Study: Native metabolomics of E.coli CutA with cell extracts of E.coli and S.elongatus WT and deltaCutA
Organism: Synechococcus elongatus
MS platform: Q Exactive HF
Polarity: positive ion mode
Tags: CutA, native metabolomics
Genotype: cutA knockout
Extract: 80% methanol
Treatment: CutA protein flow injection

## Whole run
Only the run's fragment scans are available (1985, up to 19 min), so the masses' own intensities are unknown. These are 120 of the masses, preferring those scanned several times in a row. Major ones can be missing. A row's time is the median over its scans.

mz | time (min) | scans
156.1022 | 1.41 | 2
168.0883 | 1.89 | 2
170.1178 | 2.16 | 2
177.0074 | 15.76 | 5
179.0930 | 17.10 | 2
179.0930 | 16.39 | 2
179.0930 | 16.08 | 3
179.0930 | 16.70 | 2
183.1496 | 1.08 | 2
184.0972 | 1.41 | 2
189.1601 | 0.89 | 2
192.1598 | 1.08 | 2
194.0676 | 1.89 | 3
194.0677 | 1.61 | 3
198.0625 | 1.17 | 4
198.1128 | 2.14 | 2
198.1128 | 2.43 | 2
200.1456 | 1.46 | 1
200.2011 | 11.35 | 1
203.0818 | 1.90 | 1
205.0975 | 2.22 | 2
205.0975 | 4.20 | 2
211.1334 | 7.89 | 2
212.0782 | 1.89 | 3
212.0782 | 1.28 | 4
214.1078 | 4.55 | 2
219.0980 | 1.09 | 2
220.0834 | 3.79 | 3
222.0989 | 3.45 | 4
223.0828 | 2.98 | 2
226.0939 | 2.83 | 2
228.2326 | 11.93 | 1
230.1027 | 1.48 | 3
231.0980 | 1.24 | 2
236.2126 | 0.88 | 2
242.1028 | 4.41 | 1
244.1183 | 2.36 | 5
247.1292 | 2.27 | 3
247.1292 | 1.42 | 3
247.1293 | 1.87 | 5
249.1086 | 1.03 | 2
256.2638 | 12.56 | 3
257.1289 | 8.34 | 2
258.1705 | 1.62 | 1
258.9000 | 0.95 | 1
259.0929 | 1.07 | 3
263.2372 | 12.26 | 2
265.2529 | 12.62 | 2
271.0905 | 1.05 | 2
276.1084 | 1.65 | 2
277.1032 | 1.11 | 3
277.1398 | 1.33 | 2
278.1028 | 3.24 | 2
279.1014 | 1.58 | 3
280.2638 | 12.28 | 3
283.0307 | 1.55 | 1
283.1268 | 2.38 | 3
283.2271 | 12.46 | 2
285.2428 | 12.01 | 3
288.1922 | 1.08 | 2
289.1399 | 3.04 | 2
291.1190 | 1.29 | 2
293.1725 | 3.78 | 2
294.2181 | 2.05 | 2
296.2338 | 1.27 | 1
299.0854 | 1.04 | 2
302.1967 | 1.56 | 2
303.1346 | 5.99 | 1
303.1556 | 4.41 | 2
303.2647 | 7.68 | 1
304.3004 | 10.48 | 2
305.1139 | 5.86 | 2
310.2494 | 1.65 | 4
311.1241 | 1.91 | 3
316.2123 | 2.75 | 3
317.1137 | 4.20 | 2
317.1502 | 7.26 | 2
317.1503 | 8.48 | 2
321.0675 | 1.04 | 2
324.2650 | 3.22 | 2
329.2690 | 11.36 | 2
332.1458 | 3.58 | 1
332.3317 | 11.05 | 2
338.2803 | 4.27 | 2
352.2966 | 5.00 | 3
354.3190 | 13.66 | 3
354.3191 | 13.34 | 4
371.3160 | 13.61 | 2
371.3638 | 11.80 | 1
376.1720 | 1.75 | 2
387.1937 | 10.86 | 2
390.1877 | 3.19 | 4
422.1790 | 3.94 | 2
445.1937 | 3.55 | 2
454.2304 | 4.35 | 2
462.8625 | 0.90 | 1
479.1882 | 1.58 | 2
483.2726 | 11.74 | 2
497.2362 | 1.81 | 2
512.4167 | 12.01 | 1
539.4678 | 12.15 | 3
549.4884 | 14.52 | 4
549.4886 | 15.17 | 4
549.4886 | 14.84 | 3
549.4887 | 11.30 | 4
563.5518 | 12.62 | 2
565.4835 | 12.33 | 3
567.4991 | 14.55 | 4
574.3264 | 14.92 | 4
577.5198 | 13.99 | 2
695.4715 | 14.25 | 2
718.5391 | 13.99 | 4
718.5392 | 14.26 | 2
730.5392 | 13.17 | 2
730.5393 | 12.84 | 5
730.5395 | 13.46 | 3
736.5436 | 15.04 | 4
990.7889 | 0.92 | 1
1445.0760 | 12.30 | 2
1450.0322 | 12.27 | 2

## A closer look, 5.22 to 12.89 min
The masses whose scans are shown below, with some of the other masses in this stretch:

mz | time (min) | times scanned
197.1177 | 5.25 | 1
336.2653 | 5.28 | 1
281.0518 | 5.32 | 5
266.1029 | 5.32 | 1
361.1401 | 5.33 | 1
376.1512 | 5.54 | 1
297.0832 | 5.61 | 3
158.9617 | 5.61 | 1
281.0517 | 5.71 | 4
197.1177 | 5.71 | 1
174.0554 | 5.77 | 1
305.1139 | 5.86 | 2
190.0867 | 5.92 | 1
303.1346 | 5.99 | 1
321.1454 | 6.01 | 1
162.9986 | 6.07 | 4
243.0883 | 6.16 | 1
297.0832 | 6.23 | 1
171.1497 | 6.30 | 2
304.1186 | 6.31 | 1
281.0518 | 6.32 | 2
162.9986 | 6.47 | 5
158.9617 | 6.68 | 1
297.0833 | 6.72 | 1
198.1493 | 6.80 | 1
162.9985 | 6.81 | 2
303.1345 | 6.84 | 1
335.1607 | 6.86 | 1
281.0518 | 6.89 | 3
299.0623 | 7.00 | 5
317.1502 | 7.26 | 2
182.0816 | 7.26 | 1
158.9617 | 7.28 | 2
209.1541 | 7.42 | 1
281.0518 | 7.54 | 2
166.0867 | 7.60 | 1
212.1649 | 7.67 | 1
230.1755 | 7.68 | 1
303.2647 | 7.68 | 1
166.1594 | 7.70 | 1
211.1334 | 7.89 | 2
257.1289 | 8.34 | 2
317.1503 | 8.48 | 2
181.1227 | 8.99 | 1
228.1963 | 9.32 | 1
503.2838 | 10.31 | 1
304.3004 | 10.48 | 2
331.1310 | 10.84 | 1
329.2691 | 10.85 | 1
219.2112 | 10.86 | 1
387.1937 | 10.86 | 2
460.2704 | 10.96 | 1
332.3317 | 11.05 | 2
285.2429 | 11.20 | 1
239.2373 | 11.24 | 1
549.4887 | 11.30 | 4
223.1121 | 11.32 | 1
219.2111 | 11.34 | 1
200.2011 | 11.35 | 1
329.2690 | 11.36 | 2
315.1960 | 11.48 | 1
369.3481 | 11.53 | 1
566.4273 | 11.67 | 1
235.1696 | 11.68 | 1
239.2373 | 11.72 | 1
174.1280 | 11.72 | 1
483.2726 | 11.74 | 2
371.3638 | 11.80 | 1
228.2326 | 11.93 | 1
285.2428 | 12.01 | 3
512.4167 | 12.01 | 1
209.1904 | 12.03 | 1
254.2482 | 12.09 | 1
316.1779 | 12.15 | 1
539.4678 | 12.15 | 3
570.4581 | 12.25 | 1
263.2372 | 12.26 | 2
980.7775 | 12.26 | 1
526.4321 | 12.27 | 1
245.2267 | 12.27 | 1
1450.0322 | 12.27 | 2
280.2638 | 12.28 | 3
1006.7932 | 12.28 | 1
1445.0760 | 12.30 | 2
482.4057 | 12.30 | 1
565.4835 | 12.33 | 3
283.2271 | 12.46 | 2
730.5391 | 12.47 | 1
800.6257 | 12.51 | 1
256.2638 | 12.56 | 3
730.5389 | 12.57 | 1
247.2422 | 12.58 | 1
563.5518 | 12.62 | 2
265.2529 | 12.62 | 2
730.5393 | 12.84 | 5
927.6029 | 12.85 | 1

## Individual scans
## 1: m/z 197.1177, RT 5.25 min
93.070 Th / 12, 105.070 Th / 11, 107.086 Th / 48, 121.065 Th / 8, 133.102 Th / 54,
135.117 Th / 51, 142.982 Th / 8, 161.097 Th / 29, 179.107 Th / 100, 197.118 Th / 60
Level 2: Loliolide | C11H16O3 | [M+H]+ | CC1(C)CC(O)CC2(C)OC(=O)C=C12. Belongs to Organoheterocyclic compounds / Benzofurans.
Annotated peaks: m/z 93.070 C7H9+ | m/z 105.070 C8H9+ | m/z 107.086 C8H11+ | m/z 121.065 C8H9O+ | m/z 133.102 C10H13+ | m/z 135.117 C10H15+ | m/z 161.097 C11H13O+ | m/z 179.107 C11H15O2+ | m/z 197.118 C11H17O3+ precursor

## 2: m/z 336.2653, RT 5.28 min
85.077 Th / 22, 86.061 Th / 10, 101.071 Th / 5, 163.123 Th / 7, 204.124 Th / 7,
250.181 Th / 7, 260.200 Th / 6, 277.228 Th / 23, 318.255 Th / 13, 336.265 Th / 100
Best ion formula, uncertain: C19H34N3O2+.
Annotated peaks: m/z 85.077 C4H9N2+ | m/z 86.061 C4H8NO+ | m/z 101.071 C4H9N2O+ | m/z 163.123 C10H15N2+ | m/z 250.181 C15H24NO2+ | m/z 277.228 C17H29N2O+ | m/z 318.255 C19H32N3O+ | m/z 336.265 C19H34N3O2+ precursor
Ranked candidates for C19H33N3O2 [M+H]+: CC(=O)NCC1C=C(C)C(CC(=O)N2CCNCC2)CC1C(C)C (in silico) (14%) | not listed (86%)

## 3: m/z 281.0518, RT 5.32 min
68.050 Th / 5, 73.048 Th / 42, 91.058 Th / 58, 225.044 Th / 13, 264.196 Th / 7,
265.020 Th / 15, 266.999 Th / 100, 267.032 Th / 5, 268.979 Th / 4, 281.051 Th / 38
Likely siloxane background ion.

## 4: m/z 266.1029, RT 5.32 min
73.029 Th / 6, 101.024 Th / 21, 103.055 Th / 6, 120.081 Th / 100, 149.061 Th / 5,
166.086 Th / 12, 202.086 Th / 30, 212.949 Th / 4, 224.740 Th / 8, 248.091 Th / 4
Likely N-succinyl-phenylalanine, O=C(O)CCC(=O)NC(Cc1ccccc1)C(=O)O (C13H15NO5, [M+H]+). Class: Carboxylic acids and derivatives.
Annotated peaks: m/z 73.029 C3H5O2+ | m/z 101.024 C4H5O3+ | m/z 103.055 C8H7+ | m/z 120.081 C8H10N+ phenylalanine immonium | m/z 149.061 C9H9O2+ | m/z 166.086 C9H12NO2+ | m/z 202.086 C12H12NO2+
Ranked candidates for C13H15NO5 [M+H]+: N-succinyl-phenylalanine, O=C(O)CCC(=O)NC(Cc1ccccc1)C(=O)O (73%) | not listed (27%)

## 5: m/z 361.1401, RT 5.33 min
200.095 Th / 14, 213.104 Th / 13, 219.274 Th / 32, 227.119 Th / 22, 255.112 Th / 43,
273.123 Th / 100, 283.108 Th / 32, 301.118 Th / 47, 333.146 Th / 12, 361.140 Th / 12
Ion C18H21N2O6+, likely [M+H]+ of C18H20N2O6; structure open.
Annotated peaks: m/z 200.095 C12H12N2O+• | m/z 213.104 C13H13N2O+ | m/z 227.119 C14H15N2O+ | m/z 273.123 C15H17N2O3+ | m/z 333.146 C17H21N2O5+ | m/z 361.140 C18H21N2O6+ precursor
Ranked candidates for C18H20N2O6 [M+H]+: CC1=C(CCC(=O)O)C(=Cc2[nH]c(C=O)c(C)c2CCC(=O)O)NC1=O (in silico) (9%) | Cc1c(-c2[nH]c(C=O)c(CCC(=O)O)c2C)[nH]c(C=O)c1CCC(=O)O (in silico) (3%) | Cc1c(C=O)[nH]c(-c2[nH]c(C=O)c(C)c2CCC(=O)O)c1CCC(=O)O (in silico) (3%) | not listed (85%)

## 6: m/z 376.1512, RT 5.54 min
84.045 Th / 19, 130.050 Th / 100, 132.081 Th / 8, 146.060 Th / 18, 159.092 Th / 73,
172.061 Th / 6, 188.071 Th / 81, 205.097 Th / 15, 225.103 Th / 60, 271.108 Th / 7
Ion C18H22N3O6+, likely [M+H]+ of C18H21N3O6; structure open.
Annotated peaks: m/z 84.045 C4H6NO+ | m/z 130.050 C5H8NO3+ | m/z 132.081 C9H10N+ | m/z 146.060 C9H8NO+ | m/z 159.092 C10H11N2+ | m/z 172.061 C7H10NO4+ | m/z 188.071 C11H10NO2+ | m/z 205.097 C11H13N2O2+ | m/z 225.103 C14H13N2O+ | m/z 271.108 C15H15N2O3+
Ranked candidates for C18H21N3O6 [M+H]+: CC(=O)NC(CCC(=O)NC(Cc1c[nH]c2ccccc12)C(=O)O)C(=O)O (in silico) (22%) | not listed (78%)

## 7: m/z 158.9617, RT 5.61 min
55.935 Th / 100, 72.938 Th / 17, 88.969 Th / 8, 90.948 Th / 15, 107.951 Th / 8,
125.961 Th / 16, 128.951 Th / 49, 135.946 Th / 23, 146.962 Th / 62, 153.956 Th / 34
Likely salt cluster ion.

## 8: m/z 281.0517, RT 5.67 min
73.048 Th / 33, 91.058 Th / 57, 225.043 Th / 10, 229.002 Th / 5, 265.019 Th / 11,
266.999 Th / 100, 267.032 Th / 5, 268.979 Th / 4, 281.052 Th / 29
Likely siloxane background ion.

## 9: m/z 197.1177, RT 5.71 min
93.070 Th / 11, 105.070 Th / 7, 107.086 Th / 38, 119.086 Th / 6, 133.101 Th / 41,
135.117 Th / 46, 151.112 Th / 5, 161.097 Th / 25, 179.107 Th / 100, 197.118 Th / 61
Putatively Loliolide (C11H16O3, [M+H]+): CC1(C)CC(O)CC2(C)OC(=O)C=C12. Class: Organoheterocyclic compounds > Benzofurans.
Annotated peaks: m/z 93.070 C7H9+ | m/z 105.070 C8H9+ | m/z 107.086 C8H11+ | m/z 119.086 C9H11+ | m/z 133.101 C10H13+ | m/z 135.117 C10H15+ | m/z 151.112 C10H15O+ | m/z 161.097 C11H13O+ | m/z 179.107 C11H15O2+ | m/z 197.118 C11H17O3+ precursor

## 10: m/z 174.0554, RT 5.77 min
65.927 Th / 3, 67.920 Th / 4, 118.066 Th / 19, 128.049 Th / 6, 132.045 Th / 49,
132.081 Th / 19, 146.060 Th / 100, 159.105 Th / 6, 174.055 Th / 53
Ion formula C10H8NO2+; adduct and structure open.
Annotated peaks: m/z 118.066 C8H8N+ | m/z 128.049 C9H6N+ | m/z 132.045 C8H6NO+ | m/z 146.060 C9H8NO+ | m/z 174.055 C10H8NO2+ precursor

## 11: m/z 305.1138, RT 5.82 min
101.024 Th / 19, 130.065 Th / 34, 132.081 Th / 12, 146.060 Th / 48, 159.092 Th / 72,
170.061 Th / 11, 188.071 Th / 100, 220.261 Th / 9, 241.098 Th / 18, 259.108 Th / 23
[M+H]+, C15H16N2O5, O=C(O)CCC(=O)NC(Cc1c[nH]c2ccccc12)C(=O)O, 2-(3-carboxypropanoylamino)-3-indol-3-ylpropanoic acid [level 2]. Belongs to Organic acids and derivatives > Carboxylic acids and derivatives.
Annotated peaks: m/z 101.024 C4H5O3+ | m/z 130.065 C9H8N+ indolylmethyl (quinolinium) | m/z 132.081 C9H10N+ | m/z 146.060 C9H8NO+ | m/z 159.092 C10H11N2+ tryptophan immonium | m/z 170.061 C11H8NO+ | m/z 188.071 C11H10NO2+ | m/z 241.098 C14H13N2O2+ | m/z 259.108 C14H15N2O3+

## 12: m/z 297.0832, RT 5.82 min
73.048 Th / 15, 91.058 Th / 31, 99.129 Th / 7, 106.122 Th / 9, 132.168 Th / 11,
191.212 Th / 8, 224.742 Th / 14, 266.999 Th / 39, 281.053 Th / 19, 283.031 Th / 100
Reads as iron adduct ion (FeC10H25O4S+).

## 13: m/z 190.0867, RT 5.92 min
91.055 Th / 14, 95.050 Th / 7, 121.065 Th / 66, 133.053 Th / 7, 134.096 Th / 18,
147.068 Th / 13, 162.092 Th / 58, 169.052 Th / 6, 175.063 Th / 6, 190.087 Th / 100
Ion formula C11H12NO2+; adduct and structure open.
Annotated peaks: m/z 91.055 C7H7+ | m/z 95.050 C6H7O+ | m/z 121.065 C8H9O+ | m/z 133.053 C8H7NO+• | m/z 134.096 C9H12N+ | m/z 147.068 C9H9NO+• | m/z 162.092 C10H12NO+ | m/z 190.087 C11H12NO2+ precursor

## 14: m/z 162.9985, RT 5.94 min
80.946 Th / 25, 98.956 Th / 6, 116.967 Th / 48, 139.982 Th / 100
Likely inorganic or metal-containing ion.

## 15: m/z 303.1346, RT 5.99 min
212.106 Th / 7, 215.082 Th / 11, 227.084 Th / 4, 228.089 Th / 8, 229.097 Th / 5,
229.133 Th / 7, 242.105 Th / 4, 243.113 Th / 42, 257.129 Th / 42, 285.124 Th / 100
Ion C16H19N2O4+, likely [M+H]+ of C16H18N2O4; structure open.
Annotated peaks: m/z 215.082 C12H11N2O2+ | m/z 229.097 C13H13N2O2+ | m/z 243.113 C14H15N2O2+ | m/z 257.129 C15H17N2O2+ | m/z 285.124 C16H17N2O3+
Ranked candidates for C16H18N2O4 [M+H]+: C=CC1=C(C)C(=CC2=C(C)C(CCC(=O)O)C(=O)N2)NC1=O (22%) | C=CC1=C(C)C(=O)NC1=CC1=C(C)C(CCC(=O)O)C(=O)N1 (22%) | not listed (56%)

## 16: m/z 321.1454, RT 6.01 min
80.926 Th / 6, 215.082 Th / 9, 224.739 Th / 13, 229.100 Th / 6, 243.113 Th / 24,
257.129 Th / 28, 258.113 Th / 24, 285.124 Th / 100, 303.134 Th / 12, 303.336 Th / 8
Ion C16H21N2O5+, likely [M+H]+ of C16H20N2O5; structure open.
Annotated peaks: m/z 215.082 C12H11N2O2+ | m/z 243.113 C14H15N2O2+ | m/z 257.129 C15H17N2O2+ | m/z 258.113 C15H16NO3+ | m/z 285.124 C16H17N2O3+

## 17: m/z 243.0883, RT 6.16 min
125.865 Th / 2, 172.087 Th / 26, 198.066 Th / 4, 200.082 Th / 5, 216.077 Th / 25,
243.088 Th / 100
C12H10N4O2, seen as [M+H]+; assigned to lumichrome, Cc1cc2nc3[nH]c(=O)[nH]c(=O)c3nc2cc1C. Class: Pteridines and derivatives.
Annotated peaks: m/z 172.087 C10H10N3+ | m/z 198.066 C11H8N3O+ | m/z 200.082 C11H10N3O+ | m/z 216.077 C11H10N3O2+ | m/z 243.088 C12H11N4O2+ precursor
Ranked candidates for C12H10N4O2 [M+H]+: lumichrome, Cc1cc2nc3[nH]c(=O)[nH]c(=O)c3nc2cc1C (95%) | not listed (5%)

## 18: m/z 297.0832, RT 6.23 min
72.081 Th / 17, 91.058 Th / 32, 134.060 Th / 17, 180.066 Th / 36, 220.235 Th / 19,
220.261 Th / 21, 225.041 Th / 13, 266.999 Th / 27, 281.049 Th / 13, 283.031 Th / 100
Reads as iron adduct ion (FeC10H25O4S+).

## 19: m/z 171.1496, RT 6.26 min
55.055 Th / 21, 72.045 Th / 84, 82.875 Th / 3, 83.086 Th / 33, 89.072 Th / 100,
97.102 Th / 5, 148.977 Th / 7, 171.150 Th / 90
Ion C9H19N2O+, likely [M+H]+ of C9H18N2O; structure open.
Annotated peaks: m/z 55.055 C4H7+ | m/z 72.045 C3H6NO+ | m/z 83.086 C6H11+ | m/z 89.072 C3H9N2O+ | m/z 97.102 C7H13+ | m/z 171.150 C9H19N2O+ precursor
Ranked candidates for C9H18N2O [M+H]+: 3-Cyclohexyl-1,1-dimethylurea, CN(C)C(=O)NC1CCCCC1 (28%) | not listed (72%)

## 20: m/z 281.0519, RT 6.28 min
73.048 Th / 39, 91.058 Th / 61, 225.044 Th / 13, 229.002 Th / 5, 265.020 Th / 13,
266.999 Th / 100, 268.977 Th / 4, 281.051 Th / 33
Likely siloxane background ion.

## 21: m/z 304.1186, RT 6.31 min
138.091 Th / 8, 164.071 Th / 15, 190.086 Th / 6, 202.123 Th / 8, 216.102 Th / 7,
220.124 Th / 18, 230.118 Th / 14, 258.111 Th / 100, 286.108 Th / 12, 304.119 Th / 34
Ion formula C16H18NO5+; adduct and structure open.

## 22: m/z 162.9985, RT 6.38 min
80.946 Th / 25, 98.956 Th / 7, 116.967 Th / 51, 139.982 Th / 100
Likely inorganic or metal-containing ion.

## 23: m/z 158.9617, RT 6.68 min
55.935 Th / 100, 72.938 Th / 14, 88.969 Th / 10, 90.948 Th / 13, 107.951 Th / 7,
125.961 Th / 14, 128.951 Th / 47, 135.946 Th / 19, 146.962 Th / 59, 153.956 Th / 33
Likely salt cluster ion.

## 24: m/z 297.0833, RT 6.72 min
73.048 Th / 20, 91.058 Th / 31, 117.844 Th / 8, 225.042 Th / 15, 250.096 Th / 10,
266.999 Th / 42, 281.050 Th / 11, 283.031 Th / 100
Reads as iron adduct ion (FeC10H25O4S+).

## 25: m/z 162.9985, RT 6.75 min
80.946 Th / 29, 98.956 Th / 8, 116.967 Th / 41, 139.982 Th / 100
Likely inorganic or metal-containing ion.

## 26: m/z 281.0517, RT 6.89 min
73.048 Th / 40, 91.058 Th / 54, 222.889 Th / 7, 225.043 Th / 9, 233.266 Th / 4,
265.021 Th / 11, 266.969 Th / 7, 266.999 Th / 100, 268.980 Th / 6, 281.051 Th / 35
Likely siloxane background ion.

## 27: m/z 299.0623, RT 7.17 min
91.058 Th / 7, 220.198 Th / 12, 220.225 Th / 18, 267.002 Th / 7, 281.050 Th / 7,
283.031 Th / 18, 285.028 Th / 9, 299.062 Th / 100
Likely metal adduct ion.

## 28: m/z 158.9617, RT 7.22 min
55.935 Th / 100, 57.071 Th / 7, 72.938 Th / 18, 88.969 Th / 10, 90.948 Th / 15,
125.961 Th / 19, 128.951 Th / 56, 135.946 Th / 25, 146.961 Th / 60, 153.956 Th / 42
Likely salt cluster ion.

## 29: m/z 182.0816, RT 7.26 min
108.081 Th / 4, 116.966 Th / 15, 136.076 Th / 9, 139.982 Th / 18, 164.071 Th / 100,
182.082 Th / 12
Ion C9H12NO3+, likely [M+H]+ of C9H11NO3; structure open.
Annotated peaks: m/z 136.076 C8H10NO+ | m/z 164.071 C9H10NO2+ | m/z 182.082 C9H12NO3+ precursor

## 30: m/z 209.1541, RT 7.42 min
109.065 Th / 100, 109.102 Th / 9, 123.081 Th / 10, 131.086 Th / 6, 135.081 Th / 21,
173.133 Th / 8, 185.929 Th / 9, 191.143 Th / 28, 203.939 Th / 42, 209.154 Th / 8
Ion C13H21O2+, likely [M+H]+ of C13H20O2; structure open.
Annotated peaks: m/z 109.065 C7H9O+ | m/z 109.102 C8H13+ | m/z 123.081 C8H11O+ | m/z 131.086 C10H11+ | m/z 135.081 C9H11O+ | m/z 173.133 C13H17+ | m/z 191.143 C13H19O+ | m/z 209.154 C13H21O2+ precursor

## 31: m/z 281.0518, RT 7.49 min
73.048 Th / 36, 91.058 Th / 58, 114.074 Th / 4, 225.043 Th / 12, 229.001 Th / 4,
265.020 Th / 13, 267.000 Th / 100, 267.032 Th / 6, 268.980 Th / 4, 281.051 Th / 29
Likely siloxane background ion.

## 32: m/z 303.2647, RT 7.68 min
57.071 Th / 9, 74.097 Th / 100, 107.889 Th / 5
Best ion formula, uncertain: C16H35N2O3+.
Annotated peaks: m/z 57.071 C4H9+ | m/z 74.097 C4H12N+

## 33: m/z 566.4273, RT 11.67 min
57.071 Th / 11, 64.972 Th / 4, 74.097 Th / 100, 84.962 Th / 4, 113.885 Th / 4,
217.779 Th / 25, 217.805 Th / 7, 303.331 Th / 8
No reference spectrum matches. Formula candidates: C29H60NO9+, score 0.16. Fragments with one fitting formula: 74.097 C4H12N+.

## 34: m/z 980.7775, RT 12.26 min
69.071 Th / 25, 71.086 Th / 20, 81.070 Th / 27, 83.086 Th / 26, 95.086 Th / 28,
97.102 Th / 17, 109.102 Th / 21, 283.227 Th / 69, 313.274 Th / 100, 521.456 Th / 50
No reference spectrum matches. No confident formula. Fragments with one fitting formula: 109.102 C8H13+, 97.102 C7H13+, 95.086 C7H11+, 83.086 C6H11+, 81.070 C6H9+, 69.071 C5H9+.

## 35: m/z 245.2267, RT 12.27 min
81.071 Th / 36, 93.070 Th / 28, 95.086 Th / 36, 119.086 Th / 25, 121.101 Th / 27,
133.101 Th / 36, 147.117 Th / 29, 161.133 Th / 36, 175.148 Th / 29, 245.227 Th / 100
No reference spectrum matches. No confident formula. Fragments with one fitting formula: 161.133 C12H17+, 133.101 C10H13+, 121.101 C9H13+, 119.086 C9H11+, 95.086 C7H11+, 93.070 C7H9+.

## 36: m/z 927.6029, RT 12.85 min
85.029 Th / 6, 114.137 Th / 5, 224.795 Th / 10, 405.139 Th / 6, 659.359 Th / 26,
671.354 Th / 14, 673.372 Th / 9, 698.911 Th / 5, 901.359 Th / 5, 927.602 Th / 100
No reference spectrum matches. No confident formula. Fragments with one fitting formula: 85.029 C4H5O2+.

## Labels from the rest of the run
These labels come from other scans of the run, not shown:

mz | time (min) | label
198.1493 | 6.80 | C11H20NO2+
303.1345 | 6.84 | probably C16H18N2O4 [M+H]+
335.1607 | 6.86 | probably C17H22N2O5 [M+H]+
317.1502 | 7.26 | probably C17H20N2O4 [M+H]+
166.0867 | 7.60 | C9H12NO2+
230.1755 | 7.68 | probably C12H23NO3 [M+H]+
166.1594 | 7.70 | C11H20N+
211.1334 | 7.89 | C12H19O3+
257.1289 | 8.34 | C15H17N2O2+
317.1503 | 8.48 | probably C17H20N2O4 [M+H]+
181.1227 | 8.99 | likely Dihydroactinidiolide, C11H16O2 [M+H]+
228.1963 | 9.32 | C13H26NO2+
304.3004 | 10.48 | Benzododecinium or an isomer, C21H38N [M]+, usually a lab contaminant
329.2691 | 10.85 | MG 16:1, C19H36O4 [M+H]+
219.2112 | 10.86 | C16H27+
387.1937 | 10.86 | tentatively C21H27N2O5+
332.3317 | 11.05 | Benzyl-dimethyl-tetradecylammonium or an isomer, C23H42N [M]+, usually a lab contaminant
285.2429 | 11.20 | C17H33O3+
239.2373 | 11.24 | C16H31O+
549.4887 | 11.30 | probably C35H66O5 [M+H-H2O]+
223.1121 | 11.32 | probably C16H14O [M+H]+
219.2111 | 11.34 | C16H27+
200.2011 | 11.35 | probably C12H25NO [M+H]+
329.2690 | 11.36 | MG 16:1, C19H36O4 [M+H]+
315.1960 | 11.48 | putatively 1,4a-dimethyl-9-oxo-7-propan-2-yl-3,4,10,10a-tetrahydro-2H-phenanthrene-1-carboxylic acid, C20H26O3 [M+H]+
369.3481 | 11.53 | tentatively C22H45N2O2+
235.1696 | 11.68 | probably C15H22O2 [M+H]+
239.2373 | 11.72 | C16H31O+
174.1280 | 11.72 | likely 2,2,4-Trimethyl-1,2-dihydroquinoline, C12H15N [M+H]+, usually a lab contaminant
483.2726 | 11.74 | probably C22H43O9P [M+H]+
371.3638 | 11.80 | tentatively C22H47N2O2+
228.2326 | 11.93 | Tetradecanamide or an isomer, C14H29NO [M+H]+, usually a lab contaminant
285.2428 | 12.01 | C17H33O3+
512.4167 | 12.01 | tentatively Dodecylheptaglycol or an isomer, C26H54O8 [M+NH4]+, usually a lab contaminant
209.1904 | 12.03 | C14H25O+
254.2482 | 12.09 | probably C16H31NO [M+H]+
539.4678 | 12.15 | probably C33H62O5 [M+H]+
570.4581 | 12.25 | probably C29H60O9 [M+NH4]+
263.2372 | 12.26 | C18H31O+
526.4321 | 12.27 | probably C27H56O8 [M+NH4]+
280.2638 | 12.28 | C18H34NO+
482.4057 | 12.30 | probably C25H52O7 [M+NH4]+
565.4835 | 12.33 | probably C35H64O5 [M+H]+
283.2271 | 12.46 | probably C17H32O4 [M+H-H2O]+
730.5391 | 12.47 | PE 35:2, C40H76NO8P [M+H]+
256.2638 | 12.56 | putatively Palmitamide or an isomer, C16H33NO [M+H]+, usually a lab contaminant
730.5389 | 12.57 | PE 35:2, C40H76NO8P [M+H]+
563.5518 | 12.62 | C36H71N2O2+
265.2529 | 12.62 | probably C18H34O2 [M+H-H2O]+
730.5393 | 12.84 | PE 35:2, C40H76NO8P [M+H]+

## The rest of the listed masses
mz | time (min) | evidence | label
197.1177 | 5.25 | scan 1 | putatively Loliolide, C11H16O3 [M+H]+
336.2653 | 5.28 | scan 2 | tentatively C19H34N3O2+
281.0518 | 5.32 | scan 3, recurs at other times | probably a siloxane background ion (perhaps background, or a peak's tail)
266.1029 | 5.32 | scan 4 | likely N-succinyl-phenylalanine, C13H15NO5 [M+H]+
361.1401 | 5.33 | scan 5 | probably C18H20N2O6 [M+H]+
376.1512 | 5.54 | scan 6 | probably C18H21N3O6 [M+H]+
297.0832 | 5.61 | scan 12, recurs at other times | probably an iron adduct ion (perhaps background, or a peak's tail)
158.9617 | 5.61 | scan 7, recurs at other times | probably a salt cluster ion (perhaps background, or a peak's tail)
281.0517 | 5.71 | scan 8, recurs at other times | probably a siloxane background ion (perhaps background, or a peak's tail)
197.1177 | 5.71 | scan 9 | putatively Loliolide, C11H16O3 [M+H]+
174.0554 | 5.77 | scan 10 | C10H8NO2+
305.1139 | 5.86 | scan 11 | putatively 2-(3-carboxypropanoylamino)-3-indol-3-ylpropanoic acid, C15H16N2O5 [M+H]+
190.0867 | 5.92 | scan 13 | C11H12NO2+
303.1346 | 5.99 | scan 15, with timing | probably [M+H-H2O]+ of the molecule that gives 321.1454 (C16H20N2O5)
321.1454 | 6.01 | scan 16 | probably C16H20N2O5 [M+H]+
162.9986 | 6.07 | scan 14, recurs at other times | probably an inorganic or metal-containing ion (perhaps background, or a peak's tail)
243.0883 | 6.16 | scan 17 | lumichrome, C12H10N4O2 [M+H]+
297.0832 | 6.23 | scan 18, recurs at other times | probably an iron adduct ion (perhaps background, or a peak's tail)
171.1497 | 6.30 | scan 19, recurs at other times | probably C9H18N2O [M+H]+ (perhaps background, or a peak's tail)
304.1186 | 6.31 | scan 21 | probably C16H18NO5+
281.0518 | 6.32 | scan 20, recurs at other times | probably a siloxane background ion (perhaps background, or a peak's tail)
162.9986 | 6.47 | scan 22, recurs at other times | probably an inorganic or metal-containing ion (perhaps background, or a peak's tail)
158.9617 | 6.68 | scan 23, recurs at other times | probably a salt cluster ion (perhaps background, or a peak's tail)
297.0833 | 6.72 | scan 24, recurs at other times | probably an iron adduct ion (perhaps background, or a peak's tail)
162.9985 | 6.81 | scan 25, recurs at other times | probably an inorganic or metal-containing ion (perhaps background, or a peak's tail)
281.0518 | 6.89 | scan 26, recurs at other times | probably a siloxane background ion (perhaps background, or a peak's tail)
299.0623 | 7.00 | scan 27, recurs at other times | probably a metal adduct ion (perhaps background, or a peak's tail)
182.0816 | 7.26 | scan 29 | probably C9H11NO3 [M+H]+
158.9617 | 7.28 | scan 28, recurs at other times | probably a salt cluster ion (perhaps background, or a peak's tail)
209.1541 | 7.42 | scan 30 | probably C13H20O2 [M+H]+
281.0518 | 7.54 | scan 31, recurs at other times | probably a siloxane background ion (perhaps background, or a peak's tail)
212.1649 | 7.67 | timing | probably [M+H-H2O]+ of the molecule that gives 230.1755 (C12H23NO3)
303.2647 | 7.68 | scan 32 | tentatively C16H35N2O3+
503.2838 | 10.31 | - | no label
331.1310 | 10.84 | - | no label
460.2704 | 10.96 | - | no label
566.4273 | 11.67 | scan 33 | no label
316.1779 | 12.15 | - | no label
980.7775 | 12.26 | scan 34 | no label
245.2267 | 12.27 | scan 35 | no label
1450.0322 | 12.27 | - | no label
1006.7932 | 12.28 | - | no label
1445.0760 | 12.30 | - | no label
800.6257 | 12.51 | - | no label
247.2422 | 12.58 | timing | probably [M+H-2H2O]+ of the molecule that gives 265.2529 (C18H34O2)
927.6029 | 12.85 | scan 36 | no label

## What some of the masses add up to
- At 6.01 min, 2 masses probably come from one molecule, C16H20N2O5: 321.1454 [M+H]+ and 303.1346 [M+H-H2O]+.
- At 7.68 min, 2 masses probably come from one molecule, C12H23NO3: 230.1755 [M+H]+ and 212.1649 [M+H-H2O]+.
- At 12.62 min, 2 masses probably come from one molecule, C18H34O2: 265.2529 [M+H-H2O]+ and 247.2422 [M+H-2H2O]+.